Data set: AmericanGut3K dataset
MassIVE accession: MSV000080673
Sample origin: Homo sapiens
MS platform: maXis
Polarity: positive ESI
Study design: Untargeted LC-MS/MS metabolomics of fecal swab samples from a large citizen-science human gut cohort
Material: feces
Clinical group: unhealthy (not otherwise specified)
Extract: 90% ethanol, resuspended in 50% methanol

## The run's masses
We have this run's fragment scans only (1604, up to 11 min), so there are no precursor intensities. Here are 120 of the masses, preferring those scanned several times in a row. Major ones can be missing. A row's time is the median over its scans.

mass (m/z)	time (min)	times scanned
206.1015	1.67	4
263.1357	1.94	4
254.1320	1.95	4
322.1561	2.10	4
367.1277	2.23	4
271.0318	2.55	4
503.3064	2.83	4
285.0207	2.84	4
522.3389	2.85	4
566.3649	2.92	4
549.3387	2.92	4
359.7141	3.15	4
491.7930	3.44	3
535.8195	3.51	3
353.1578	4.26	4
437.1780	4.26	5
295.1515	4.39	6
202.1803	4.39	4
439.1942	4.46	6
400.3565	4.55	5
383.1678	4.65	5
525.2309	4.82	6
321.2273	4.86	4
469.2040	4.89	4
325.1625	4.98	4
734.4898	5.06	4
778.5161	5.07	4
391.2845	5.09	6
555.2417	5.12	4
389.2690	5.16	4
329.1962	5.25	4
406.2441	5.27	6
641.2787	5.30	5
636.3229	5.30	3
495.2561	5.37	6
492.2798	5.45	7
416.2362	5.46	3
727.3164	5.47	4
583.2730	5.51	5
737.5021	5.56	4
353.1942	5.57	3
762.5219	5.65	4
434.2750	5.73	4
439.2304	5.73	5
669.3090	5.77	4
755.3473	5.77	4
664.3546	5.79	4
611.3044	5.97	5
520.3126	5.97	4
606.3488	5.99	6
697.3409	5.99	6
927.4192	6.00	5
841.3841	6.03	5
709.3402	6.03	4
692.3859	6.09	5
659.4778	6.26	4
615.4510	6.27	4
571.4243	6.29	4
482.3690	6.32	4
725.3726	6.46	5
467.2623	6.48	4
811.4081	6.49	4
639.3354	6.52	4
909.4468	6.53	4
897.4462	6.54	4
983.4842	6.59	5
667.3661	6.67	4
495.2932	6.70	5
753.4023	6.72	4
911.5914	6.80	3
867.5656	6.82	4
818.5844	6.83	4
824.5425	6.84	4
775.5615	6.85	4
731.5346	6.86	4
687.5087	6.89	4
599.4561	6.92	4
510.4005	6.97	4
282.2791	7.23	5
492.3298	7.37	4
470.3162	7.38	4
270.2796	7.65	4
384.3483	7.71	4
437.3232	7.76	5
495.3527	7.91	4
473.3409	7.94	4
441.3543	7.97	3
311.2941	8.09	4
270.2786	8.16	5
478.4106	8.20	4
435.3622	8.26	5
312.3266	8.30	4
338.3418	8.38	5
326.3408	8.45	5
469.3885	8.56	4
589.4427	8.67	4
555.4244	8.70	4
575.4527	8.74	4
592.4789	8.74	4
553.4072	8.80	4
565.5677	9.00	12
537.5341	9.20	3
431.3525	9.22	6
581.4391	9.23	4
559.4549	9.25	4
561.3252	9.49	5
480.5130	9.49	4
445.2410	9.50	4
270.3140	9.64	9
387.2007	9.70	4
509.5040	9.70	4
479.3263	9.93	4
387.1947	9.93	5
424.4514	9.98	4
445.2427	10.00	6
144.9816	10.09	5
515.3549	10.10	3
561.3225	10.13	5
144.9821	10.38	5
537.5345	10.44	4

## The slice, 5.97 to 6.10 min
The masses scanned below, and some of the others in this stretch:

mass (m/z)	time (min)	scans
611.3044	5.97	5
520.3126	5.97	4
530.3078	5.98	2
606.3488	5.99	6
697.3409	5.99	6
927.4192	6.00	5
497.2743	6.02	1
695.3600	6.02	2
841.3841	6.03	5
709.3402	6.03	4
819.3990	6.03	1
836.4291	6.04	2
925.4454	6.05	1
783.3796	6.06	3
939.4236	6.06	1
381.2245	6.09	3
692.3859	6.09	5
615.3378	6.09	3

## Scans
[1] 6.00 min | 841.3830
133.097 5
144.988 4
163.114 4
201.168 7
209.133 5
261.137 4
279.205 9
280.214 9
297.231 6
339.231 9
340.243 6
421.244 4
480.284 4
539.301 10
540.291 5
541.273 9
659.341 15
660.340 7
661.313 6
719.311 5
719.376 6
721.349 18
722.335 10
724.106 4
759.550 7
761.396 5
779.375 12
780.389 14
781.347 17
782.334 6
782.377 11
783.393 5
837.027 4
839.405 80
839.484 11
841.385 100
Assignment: Best ion formula, uncertain: C41H54N8NaO10+. This scan alone may not settle the call. Confidence 0.78.

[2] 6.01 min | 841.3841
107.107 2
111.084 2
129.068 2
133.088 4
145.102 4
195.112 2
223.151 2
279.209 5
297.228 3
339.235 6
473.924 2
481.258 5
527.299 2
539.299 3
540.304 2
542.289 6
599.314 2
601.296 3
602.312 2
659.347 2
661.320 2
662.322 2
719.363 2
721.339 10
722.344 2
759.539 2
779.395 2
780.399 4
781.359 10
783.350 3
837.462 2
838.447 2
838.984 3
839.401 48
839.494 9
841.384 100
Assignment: Neutral losses: C2H4O2 to 781.359. Best ion formula, uncertain: C41H54N8NaO10+. This scan alone may not settle the call.

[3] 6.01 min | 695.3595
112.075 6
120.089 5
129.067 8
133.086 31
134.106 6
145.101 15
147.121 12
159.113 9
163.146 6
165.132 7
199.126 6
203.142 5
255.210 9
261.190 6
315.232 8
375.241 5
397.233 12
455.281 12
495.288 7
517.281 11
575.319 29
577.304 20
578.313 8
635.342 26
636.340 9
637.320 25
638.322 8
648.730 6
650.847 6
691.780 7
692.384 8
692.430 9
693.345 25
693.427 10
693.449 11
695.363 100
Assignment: Best ion formula, uncertain: C36H55O13+. This scan alone may not settle the call.

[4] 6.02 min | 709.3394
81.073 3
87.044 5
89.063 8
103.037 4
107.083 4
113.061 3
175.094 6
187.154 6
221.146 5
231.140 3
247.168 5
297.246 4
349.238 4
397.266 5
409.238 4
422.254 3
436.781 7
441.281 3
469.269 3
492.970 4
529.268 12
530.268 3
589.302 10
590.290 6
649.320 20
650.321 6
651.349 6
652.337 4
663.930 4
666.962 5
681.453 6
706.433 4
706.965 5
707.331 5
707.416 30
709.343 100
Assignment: Neutral losses: C2H4O2 to 649.320. Best ion formula, uncertain: C34H54NaO14+. This scan alone may not settle the call.

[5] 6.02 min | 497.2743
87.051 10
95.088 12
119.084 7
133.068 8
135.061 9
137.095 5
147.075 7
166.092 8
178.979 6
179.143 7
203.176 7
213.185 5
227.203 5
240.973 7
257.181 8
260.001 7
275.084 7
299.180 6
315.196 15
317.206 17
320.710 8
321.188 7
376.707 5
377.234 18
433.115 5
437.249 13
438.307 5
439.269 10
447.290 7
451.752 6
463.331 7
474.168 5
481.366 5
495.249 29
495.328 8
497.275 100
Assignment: Assigned ions: 439.269 C24H39O7+, 377.234 C22H33O5+, 321.188 C15H29O7+, 315.196 C20H27O3+. Best ion formula, uncertain: C26H41O9+.

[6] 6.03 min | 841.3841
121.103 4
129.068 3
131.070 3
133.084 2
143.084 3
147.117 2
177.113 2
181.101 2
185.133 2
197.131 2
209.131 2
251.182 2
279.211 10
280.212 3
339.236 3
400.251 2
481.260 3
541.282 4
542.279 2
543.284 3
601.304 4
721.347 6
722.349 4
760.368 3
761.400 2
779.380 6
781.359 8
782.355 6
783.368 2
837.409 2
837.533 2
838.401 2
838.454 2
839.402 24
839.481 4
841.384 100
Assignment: Neutral losses: C2H4O2 to 781.359. Best ion formula, uncertain: C41H54N8NaO10+. This scan alone may not settle the call. Confidence 0.78.

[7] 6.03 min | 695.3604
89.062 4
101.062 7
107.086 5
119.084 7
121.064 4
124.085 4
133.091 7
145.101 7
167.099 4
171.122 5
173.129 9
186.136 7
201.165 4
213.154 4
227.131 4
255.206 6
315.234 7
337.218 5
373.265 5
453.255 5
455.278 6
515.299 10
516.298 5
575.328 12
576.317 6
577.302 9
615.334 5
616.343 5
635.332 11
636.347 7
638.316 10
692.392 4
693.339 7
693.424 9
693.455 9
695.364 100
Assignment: Neutral losses: C6H12O6 to 515.299. Best ion formula, uncertain: C36H55O13+. This scan alone may not settle the call.

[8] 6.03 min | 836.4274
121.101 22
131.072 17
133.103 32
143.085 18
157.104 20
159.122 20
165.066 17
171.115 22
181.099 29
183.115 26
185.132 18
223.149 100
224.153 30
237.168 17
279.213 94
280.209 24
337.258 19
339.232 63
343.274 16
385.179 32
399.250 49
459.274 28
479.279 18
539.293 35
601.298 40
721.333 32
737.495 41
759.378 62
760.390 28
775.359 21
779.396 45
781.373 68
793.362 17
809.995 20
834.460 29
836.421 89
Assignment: By mass alone: 143.085 C11H11+, 121.101 C9H13+. Formula: undetermined. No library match.

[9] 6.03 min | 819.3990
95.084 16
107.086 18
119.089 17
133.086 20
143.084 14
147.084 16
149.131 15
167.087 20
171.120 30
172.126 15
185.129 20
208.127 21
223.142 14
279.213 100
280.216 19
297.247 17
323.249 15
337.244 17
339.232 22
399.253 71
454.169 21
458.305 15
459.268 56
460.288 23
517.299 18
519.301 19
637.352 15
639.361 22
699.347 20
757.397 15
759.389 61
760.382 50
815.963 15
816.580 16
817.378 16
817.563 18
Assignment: Best ion formula, uncertain: C39H63O18+. This scan alone may not settle the call.

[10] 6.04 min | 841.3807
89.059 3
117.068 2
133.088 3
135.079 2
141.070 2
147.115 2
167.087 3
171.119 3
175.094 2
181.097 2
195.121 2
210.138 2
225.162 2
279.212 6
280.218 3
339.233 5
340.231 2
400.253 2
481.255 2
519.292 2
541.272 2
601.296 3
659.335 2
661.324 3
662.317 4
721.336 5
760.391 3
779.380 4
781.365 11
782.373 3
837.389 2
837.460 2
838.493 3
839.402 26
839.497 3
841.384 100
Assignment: Best ion formula, uncertain: C41H54N8NaO10+. This scan alone may not settle the call. Confidence 0.64.

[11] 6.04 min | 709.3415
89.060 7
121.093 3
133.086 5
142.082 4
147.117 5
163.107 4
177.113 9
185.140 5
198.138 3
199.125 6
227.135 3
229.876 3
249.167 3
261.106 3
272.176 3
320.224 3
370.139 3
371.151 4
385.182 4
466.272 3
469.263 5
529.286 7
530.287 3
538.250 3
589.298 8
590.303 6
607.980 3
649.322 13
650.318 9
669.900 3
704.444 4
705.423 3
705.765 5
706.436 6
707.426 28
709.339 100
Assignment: Neutral losses: C2H4O2 to 649.322. Assigned product ions: 529.286 C23H45O13+, 469.263 C21H41O11+, 147.117 C11H15+, 89.060 C4H9O2+. Best ion formula, uncertain: C34H54NaO14+.

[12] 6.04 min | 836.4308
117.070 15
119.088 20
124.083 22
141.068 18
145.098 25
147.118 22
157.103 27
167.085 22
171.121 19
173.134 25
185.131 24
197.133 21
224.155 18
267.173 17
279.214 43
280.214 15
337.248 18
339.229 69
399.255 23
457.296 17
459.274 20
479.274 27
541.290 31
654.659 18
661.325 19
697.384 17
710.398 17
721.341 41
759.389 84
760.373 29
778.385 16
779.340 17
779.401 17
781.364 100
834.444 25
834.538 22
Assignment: By mass alone: 147.118 C11H15+, 117.070 C9H9+. Formula: undetermined. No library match.

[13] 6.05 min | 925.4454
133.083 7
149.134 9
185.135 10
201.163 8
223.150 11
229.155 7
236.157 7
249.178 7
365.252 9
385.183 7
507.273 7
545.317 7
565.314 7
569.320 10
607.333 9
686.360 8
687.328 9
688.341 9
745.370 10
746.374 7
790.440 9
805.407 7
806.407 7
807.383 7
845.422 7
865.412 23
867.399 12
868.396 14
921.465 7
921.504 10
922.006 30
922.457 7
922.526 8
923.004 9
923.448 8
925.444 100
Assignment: Best ion formula, uncertain: C44H70NaO19+. This scan alone may not settle the call.

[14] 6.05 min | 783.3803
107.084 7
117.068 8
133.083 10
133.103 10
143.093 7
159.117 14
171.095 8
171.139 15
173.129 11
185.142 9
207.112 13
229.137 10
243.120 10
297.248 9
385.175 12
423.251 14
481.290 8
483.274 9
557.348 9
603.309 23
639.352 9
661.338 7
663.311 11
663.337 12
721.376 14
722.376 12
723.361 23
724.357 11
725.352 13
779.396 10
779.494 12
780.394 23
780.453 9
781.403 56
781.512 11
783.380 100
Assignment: Neutral losses: C2H4O2 to 723.361. By mass alone: 159.117 C12H15+. Formula: undetermined. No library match.

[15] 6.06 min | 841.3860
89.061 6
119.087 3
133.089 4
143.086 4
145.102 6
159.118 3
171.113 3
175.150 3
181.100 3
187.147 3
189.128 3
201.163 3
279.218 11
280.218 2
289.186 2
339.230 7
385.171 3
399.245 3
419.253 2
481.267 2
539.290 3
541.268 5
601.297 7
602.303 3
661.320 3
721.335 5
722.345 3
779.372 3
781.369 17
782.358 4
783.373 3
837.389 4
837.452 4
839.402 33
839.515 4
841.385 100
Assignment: Neutral losses: C6H12O6 to 661.320. Best ion formula, uncertain: C41H54N8NaO10+. This scan alone may not settle the call. Confidence 0.76.

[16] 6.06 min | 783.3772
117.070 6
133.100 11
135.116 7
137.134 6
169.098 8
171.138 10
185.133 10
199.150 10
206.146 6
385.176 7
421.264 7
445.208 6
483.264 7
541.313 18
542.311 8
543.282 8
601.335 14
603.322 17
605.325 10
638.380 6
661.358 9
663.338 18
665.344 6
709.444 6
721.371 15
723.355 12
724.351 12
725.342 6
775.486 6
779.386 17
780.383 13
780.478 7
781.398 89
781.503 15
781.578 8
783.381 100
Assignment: Neutral losses: C2H4O2 to 723.355. By mass alone: 171.138 C10H19O2+, 135.116 C10H15+, 117.070 C9H9+. Formula: undetermined. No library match.

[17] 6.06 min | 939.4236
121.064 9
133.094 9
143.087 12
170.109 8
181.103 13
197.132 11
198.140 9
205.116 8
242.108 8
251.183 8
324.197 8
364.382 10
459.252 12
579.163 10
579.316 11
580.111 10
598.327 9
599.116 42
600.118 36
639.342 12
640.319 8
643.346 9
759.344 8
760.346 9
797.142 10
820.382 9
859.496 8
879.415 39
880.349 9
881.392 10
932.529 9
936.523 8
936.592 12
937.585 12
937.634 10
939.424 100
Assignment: Neutral losses: C3H9N to 880.349. Formula: undetermined. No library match.

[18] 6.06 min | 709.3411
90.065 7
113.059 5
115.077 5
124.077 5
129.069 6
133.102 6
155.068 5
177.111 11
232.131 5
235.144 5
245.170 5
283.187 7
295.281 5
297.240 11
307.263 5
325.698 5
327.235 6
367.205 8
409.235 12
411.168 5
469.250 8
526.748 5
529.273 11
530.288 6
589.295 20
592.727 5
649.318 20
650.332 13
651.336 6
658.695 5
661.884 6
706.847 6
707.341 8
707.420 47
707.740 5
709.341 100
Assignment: Neutral losses: C2H4O2 to 649.318. Best ion formula, uncertain: C34H54NaO14+. This scan alone may not settle the call.

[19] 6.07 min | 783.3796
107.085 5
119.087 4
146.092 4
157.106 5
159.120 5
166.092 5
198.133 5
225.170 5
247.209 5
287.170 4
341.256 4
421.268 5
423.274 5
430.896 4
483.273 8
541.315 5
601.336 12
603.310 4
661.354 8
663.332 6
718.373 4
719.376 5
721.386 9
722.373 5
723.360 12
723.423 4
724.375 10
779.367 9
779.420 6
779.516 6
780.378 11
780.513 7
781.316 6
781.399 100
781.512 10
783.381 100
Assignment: Neutral losses: C2H4O2 to 723.360. By mass alone: 107.085 C8H11+. Formula: undetermined. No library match.

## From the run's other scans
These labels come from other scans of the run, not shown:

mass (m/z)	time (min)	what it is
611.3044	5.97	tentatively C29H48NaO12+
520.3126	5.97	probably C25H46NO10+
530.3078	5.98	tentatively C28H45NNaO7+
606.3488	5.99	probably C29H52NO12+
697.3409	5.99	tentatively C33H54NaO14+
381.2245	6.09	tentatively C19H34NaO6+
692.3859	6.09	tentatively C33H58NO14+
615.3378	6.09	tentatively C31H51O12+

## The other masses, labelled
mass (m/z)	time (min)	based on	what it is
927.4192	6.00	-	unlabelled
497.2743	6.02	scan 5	tentatively C26H41O9+
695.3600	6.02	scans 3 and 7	tentatively C36H55O13+
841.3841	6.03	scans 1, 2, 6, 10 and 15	tentatively C41H54N8NaO10+
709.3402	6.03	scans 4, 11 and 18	tentatively C34H54NaO14+
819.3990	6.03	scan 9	tentatively C39H63O18+
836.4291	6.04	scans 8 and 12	unlabelled
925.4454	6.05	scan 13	tentatively C44H70NaO19+
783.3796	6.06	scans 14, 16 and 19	unlabelled
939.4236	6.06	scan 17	unlabelled